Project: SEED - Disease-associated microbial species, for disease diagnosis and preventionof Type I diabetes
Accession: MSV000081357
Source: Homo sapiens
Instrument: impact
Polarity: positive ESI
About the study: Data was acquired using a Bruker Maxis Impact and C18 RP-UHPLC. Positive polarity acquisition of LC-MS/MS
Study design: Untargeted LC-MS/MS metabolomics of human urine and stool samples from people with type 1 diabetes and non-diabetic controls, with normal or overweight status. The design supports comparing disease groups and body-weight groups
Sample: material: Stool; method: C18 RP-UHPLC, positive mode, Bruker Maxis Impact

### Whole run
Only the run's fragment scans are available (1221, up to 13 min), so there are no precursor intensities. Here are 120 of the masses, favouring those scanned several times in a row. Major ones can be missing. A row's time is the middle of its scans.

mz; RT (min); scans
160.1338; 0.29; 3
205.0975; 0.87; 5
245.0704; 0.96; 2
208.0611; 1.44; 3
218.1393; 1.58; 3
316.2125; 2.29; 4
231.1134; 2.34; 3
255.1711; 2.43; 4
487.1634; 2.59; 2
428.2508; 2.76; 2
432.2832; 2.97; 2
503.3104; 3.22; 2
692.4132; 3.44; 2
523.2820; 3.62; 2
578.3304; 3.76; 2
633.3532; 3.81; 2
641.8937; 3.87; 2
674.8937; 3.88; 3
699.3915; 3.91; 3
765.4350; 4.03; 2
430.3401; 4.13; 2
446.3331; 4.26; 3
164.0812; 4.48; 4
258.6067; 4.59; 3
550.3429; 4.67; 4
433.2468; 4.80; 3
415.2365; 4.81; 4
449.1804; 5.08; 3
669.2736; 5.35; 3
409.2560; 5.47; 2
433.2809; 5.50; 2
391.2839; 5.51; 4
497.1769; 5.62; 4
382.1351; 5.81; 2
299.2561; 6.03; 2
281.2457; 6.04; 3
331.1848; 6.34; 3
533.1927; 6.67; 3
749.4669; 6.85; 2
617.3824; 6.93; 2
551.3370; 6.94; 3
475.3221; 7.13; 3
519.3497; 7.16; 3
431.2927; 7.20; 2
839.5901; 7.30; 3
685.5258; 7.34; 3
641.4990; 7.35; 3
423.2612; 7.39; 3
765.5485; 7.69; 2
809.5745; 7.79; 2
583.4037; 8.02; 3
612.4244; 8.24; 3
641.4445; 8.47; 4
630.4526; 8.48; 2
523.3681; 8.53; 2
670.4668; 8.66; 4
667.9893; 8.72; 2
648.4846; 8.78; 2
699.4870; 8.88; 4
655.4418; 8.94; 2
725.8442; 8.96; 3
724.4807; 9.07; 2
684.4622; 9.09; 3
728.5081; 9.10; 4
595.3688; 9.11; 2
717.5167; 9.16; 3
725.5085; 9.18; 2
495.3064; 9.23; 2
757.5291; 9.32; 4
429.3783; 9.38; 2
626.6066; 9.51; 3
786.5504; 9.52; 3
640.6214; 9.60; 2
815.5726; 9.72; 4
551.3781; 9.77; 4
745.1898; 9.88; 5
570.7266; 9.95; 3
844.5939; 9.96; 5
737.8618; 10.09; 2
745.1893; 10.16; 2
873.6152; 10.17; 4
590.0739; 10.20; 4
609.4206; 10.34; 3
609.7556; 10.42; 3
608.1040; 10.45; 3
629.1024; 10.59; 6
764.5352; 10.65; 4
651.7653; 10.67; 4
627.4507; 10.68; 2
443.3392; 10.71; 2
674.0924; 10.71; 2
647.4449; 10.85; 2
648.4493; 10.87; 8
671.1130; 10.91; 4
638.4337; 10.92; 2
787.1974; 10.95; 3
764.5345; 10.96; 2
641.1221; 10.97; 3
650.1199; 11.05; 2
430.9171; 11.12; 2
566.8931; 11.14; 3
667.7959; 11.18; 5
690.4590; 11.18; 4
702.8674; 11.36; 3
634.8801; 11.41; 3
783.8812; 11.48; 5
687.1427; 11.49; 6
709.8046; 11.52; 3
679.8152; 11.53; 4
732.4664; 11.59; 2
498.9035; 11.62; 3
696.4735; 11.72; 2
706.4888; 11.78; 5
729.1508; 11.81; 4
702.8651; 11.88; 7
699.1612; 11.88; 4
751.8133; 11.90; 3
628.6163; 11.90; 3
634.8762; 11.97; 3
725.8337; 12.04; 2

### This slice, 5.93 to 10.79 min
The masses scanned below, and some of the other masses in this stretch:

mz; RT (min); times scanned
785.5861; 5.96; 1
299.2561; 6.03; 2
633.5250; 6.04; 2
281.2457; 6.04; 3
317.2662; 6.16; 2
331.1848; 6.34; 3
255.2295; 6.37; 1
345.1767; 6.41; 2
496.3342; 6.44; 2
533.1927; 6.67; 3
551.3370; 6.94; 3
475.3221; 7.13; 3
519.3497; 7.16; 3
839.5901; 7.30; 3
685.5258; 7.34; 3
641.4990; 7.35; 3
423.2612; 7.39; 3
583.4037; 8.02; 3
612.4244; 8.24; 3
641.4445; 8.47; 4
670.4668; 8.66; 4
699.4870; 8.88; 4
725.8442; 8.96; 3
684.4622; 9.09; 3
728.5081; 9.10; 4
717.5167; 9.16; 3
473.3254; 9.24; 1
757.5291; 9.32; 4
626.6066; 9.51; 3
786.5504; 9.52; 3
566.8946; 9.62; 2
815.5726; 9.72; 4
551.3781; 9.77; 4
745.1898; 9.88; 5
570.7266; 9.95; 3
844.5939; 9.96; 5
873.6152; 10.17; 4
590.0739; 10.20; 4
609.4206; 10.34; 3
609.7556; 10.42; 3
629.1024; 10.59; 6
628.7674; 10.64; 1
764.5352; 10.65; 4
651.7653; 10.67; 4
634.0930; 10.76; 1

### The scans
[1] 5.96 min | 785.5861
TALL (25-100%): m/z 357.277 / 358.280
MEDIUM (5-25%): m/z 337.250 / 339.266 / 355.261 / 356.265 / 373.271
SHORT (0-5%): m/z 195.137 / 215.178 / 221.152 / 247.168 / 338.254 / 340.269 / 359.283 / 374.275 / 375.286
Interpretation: Composition C48H81O8+; not identified further. (p = 1.00). Likely class: Steroids and steroid derivatives.
Peak formulas, by exact mass:
  337.250 C24H33O+
  339.266 C24H35O+
  355.261 C24H35O2+
  357.277 C24H37O2+
  373.271 C24H37O3+

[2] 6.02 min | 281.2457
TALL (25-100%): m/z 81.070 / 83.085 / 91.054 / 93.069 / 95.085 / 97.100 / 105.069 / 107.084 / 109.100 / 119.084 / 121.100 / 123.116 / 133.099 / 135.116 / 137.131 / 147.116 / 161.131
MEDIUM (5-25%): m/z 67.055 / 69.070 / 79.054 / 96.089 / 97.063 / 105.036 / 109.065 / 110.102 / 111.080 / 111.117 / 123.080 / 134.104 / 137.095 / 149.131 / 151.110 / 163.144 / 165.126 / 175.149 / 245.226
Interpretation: Composition C18H33O2+; not identified further. (p = 1.00). Likely class: Fatty Acyls.
Peak formulas, by exact mass:
  67.055 C5H7+
  69.070 C5H9+
  79.054 C6H7+
  81.070 C6H9+
  83.085 C6H11+
  91.054 C7H7+
  93.069 C7H9+
  95.085 C7H11+
  97.100 C7H13+
  105.069 C8H9+
  107.084 C8H11+
  109.065 C7H9O+
  109.100 C8H13+
  111.080 C7H11O+
  111.117 C8H15+
  119.084 C9H11+
  121.100 C9H13+
  123.080 C8H11O+
  123.116 C9H15+
  135.116 C10H15+
  137.095 C9H13O+
  137.131 C10H17+
  147.116 C11H15+
  149.131 C11H17+
  165.126 C11H17O+
  245.226 C18H29+

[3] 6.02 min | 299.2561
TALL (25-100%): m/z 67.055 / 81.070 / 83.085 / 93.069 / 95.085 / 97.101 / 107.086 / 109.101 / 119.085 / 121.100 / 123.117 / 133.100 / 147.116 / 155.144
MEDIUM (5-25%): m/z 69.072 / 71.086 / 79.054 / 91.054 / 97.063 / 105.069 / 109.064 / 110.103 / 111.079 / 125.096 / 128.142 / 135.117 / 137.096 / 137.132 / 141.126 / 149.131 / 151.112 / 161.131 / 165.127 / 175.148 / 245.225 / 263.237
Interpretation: Best ion formula, uncertain: C18H35O3+. A better scan would help confirm this. (p = 0.56).
Peak formulas, by exact mass:
  67.055 C5H7+
  69.072 C5H9+
  71.086 C5H11+
  79.054 C6H7+
  81.070 C6H9+
  83.085 C6H11+
  91.054 C7H7+
  93.069 C7H9+
  95.085 C7H11+
  97.101 C7H13+
  105.069 C8H9+
  107.086 C8H11+
  109.064 C7H9O+
  109.101 C8H13+
  111.079 C7H11O+
  119.085 C9H11+
  121.100 C9H13+
  123.117 C9H15+
  125.096 C8H13O+
  133.100 C10H13+
  135.117 C10H15+
  137.096 C9H13O+
  137.132 C10H17+
  141.126 C9H17O+
  147.116 C11H15+
  149.131 C11H17+
  151.112 C10H15O+
  155.144 C10H19O+
  245.225 C18H29+
  263.237 C18H31O+
Candidates for C18H34O3 [M+H]+, with the chance of each:
  9-Oxooctadecanoic acid, CCCCCCCCCC(=O)CCCCCCCC(=O)O 0.25
  10-Oxooctadecanoic acid, CCCCCCCCC(=O)CCCCCCCCC(=O)O 0.03
  not listed 0.72

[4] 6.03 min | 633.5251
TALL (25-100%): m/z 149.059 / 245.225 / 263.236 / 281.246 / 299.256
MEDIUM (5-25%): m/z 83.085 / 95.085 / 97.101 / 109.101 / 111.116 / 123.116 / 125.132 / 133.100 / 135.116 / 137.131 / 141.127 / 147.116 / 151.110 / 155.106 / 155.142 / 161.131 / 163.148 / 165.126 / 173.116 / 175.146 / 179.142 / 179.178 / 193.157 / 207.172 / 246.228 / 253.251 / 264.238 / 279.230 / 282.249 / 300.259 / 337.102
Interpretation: Best ion formula, uncertain: C36H73O8+. A better scan would help confirm this. (p = 0.78).
Peak formulas, by exact mass:
  83.085 C6H11+
  95.085 C7H11+
  97.101 C7H13+
  109.101 C8H13+
  111.116 C8H15+
  123.116 C9H15+
  125.132 C9H17+
  133.100 C10H13+
  135.116 C10H15+
  137.131 C10H17+
  141.127 C9H17O+
  147.116 C11H15+
  149.059 C9H9O2+
  151.110 C10H15O+
  155.106 C9H15O2+
  155.142 C10H19O+
  161.131 C12H17+
  163.148 C12H19+
  165.126 C11H17O+
  173.116 C9H17O3+
  175.146 C13H19+
  179.142 C12H19O+
  179.178 C13H23+
  193.157 C13H21O+
  207.172 C14H23O+
  245.225 C18H29+
  253.251 C17H33O+
  263.236 C18H31O+
  279.230 C18H31O2+
  281.246 C18H33O2+
  299.256 C18H35O3+

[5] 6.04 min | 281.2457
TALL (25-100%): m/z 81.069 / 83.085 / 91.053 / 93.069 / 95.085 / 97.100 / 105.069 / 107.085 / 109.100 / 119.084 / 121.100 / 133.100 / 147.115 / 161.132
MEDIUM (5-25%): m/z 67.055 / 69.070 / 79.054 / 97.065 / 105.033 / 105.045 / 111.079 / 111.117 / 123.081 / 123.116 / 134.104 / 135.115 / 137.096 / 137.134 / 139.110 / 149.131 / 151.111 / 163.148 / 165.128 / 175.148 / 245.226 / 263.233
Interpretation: Composition C18H33O2+; not identified further. (p = 1.00). Likely class: Fatty Acyls.
Peak formulas, by exact mass:
  67.055 C5H7+
  69.070 C5H9+
  79.054 C6H7+
  81.069 C6H9+
  83.085 C6H11+
  91.053 C7H7+
  93.069 C7H9+
  95.085 C7H11+
  97.065 C6H9O+
  97.100 C7H13+
  105.069 C8H9+
  107.085 C8H11+
  109.100 C8H13+
  111.079 C7H11O+
  111.117 C8H15+
  119.084 C9H11+
  121.100 C9H13+
  123.081 C8H11O+
  123.116 C9H15+
  133.100 C10H13+
  135.115 C10H15+
  137.096 C9H13O+
  137.134 C10H17+
  139.110 C9H15O+
  151.111 C10H15O+
  163.148 C12H19+
  165.128 C11H17O+
  245.226 C18H29+

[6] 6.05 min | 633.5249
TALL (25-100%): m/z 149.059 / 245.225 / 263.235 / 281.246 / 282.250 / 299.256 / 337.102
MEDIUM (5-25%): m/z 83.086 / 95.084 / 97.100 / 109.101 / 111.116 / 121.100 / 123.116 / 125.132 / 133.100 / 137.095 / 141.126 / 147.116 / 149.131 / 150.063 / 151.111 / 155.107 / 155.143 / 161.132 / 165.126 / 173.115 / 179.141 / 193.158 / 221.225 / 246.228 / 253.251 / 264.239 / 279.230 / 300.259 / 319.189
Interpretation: Best ion formula, uncertain: C36H73O8+. A better scan would help confirm this. (p = 0.64).
Peak formulas, by exact mass:
  83.086 C6H11+
  95.084 C7H11+
  97.100 C7H13+
  109.101 C8H13+
  111.116 C8H15+
  121.100 C9H13+
  123.116 C9H15+
  125.132 C9H17+
  133.100 C10H13+
  137.095 C9H13O+
  141.126 C9H17O+
  147.116 C11H15+
  149.059 C9H9O2+
  149.131 C11H17+
  151.111 C10H15O+
  155.107 C9H15O2+
  155.143 C10H19O+
  161.132 C12H17+
  165.126 C11H17O+
  179.141 C12H19O+
  193.158 C13H21O+
  221.225 C16H29+
  245.225 C18H29+
  253.251 C17H33O+
  263.235 C18H31O+
  279.230 C18H31O2+
  281.246 C18H33O2+
  299.256 C18H35O3+

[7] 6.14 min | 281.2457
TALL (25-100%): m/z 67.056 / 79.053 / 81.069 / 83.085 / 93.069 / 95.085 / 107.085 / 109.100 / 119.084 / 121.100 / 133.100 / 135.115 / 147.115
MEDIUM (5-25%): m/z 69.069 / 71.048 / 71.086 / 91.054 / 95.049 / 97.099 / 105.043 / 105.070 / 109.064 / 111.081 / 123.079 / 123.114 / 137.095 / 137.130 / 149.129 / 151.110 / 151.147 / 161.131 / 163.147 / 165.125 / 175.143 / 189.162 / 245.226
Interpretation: Composition C18H33O2+; not identified further. (p = 1.00). Likely class: Fatty Acyls.
Peak formulas, by exact mass:
  67.056 C5H7+
  69.069 C5H9+
  71.048 C4H7O+
  71.086 C5H11+
  79.053 C6H7+
  81.069 C6H9+
  83.085 C6H11+
  91.054 C7H7+
  93.069 C7H9+
  95.049 C6H7O+
  95.085 C7H11+
  105.070 C8H9+
  107.085 C8H11+
  109.064 C7H9O+
  109.100 C8H13+
  111.081 C7H11O+
  119.084 C9H11+
  121.100 C9H13+
  133.100 C10H13+
  137.095 C9H13O+
  147.115 C11H15+
  151.110 C10H15O+
  151.147 C11H19+
  163.147 C12H19+
  245.226 C18H29+

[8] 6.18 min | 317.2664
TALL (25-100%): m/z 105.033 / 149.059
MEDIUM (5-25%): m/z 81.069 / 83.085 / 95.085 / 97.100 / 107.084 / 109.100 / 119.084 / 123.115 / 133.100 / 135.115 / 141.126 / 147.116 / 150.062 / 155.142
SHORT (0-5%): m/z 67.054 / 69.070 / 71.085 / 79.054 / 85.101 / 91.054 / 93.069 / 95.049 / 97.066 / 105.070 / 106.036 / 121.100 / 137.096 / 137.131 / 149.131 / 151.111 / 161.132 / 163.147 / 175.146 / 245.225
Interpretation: Best ion formula, uncertain: C18H37O4+. A better scan would help confirm this.

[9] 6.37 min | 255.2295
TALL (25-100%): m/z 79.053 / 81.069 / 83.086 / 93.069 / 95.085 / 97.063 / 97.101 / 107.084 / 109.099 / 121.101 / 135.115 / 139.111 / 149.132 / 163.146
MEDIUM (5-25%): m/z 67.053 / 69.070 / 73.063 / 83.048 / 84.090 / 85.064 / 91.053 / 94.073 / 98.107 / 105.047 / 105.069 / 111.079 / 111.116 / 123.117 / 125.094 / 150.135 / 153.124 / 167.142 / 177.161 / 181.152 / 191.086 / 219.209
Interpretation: Composition C16H31O2+; not identified further. (p = 1.00). Likely class: Fatty Acyls.
Peak formulas, by exact mass:
  67.053 C5H7+
  69.070 C5H9+
  79.053 C6H7+
  81.069 C6H9+
  83.048 C5H7O+
  83.086 C6H11+
  85.064 C5H9O+
  91.053 C7H7+
  93.069 C7H9+
  95.085 C7H11+
  97.063 C6H9O+
  97.101 C7H13+
  105.069 C8H9+
  107.084 C8H11+
  111.079 C7H11O+
  111.116 C8H15+
  121.101 C9H13+
  123.117 C9H15+
  135.115 C10H15+
  139.111 C9H15O+
  167.142 C11H19O+
  219.209 C16H27+

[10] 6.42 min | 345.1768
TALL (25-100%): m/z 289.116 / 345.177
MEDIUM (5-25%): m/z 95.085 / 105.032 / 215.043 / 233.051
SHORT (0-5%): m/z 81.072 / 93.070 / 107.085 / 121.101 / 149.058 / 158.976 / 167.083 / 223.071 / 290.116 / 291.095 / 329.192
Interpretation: C15H31NaO5P+; most likely C15H31O5P as [M+Na]+. No structure assigned. (p = 0.75). Likely class: Organic phosphonic acids and derivatives.
Peak formulas, by exact mass:
  81.072 C6H9+
  93.070 C7H9+
  215.043 C7H13NaO4P+
  289.116 C11H23NaO5P+
Candidates for C15H31O5P [M+Na]+, with the chance of each:
  butyl 3-dibutoxyphosphorylpropanoate, CCCCOC(=O)CCP(=O)(OCCCC)OCCCC 0.46
  butyl 2-dibutoxyphosphorylpropanoate, CCCCOC(=O)C(C)P(=O)(OCCCC)OCCCC 0.07
  not listed 0.47

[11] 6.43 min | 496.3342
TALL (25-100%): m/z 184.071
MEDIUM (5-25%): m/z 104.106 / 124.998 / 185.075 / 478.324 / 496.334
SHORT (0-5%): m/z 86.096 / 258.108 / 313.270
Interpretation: Composition C24H51NO7P+; not identified further. (p = 0.99). Likely class: Glycerophospholipids.
Peak formulas, by exact mass:
  104.106 C5H14NO+
  124.998 C2H6O4P+

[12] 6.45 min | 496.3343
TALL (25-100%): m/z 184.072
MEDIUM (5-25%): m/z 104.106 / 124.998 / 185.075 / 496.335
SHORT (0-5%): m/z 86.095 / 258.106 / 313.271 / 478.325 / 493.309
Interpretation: Composition C24H51NO7P+; not identified further. (p = 0.99). Likely class: Glycerophospholipids.
Peak formulas, by exact mass:
  86.095 C5H12N+
  104.106 C5H14NO+
  124.998 C2H6O4P+
  184.072 C5H15NO4P+
  313.271 C19H37O3+
  478.325 C24H49NO6P+

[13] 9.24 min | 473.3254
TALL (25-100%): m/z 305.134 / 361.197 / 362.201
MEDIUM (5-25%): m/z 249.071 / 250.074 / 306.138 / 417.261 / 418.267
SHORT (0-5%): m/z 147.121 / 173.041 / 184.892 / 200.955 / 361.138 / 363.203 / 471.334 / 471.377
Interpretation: C29H46O3P+; most likely C29H45O3P as [M+H]+. No structure assigned. (p = 0.94). Likely class: Benzene and substituted derivatives.
Peak formulas, by exact mass:
  305.134 C17H22O3P+
  361.197 C21H30O3P+
  417.261 C25H38O3P+
Candidates for C29H45O3P [M+H]+, with the chance of each:
  CC(C)(C)c1ccc(OP(C)(=O)Oc2ccc(C(C)(C)C)cc2C(C)(C)C)c(C(C)(C)C)c1 0.25
  bis(2,4-ditert-butylphenyl) methyl phosphite, COP(Oc1ccc(C(C)(C)C)cc1C(C)(C)C)Oc1ccc(C(C)(C)C)cc1C(C)(C)C 0.14
  Cc1cc(C(C)(C)C)c(OP(O)Oc2ccc(C(C)(C)C)cc2C(C)(C)C)c(C(C)(C)C)c1 0.11
  not listed 0.50

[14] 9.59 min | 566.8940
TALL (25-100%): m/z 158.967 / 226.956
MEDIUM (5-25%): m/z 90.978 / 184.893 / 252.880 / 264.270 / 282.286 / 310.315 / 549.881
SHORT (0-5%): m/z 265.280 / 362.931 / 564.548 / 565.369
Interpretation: Likely inorganic or metal-containing ion. (p = 0.80)

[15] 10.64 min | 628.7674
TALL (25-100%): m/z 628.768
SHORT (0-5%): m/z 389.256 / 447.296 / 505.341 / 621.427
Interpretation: Likely inorganic or metal-containing ion. A better scan would help confirm this. (p = 0.76)

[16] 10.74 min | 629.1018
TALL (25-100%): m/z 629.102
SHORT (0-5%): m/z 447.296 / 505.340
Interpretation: Likely inorganic or metal-containing ion. A better scan would help confirm this. (p = 0.74)

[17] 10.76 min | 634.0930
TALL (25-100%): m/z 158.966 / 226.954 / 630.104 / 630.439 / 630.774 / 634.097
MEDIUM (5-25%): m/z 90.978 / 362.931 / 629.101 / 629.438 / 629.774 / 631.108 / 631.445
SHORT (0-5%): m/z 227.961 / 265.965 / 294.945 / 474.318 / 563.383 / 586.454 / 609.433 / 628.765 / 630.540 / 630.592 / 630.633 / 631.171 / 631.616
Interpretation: Likely inorganic or metal-containing ion. (p = 0.80)

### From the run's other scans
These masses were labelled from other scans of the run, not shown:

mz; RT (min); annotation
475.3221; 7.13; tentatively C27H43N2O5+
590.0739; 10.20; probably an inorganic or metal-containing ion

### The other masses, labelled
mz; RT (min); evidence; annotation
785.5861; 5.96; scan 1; C48H81O8+
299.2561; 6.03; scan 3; tentatively C18H35O3+
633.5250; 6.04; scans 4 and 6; tentatively C36H73O8+
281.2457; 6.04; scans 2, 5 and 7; C18H33O2+
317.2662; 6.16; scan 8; tentatively C18H37O4+
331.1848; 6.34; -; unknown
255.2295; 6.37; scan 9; C16H31O2+
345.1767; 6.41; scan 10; probably C15H31O5P [M+Na]+
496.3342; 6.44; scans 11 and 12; C24H51NO7P+
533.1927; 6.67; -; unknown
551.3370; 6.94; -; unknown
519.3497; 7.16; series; likely an ethoxylated polymer, one of a series 44.026 Da apart in neutral mass
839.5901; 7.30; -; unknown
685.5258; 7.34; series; likely an ethoxylated polymer, one of a series 44.026 Da apart in neutral mass
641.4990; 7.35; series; likely an ethoxylated polymer, one of a series 44.026 Da apart in neutral mass
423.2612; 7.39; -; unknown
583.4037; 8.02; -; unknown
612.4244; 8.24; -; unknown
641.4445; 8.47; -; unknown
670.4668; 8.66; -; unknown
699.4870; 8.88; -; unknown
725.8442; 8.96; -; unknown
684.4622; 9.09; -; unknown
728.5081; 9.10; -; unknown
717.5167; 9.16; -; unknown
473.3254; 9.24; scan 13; probably C29H45O3P [M+H]+
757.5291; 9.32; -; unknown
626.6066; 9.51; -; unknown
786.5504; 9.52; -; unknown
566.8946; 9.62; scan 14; probably an inorganic or metal-containing ion
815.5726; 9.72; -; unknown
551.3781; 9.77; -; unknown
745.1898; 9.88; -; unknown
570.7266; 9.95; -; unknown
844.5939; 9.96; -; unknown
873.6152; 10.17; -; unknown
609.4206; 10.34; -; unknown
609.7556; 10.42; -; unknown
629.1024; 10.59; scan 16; probably an inorganic or metal-containing ion
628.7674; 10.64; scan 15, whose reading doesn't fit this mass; unknown
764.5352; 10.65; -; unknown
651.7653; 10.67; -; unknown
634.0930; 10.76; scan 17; probably an inorganic or metal-containing ion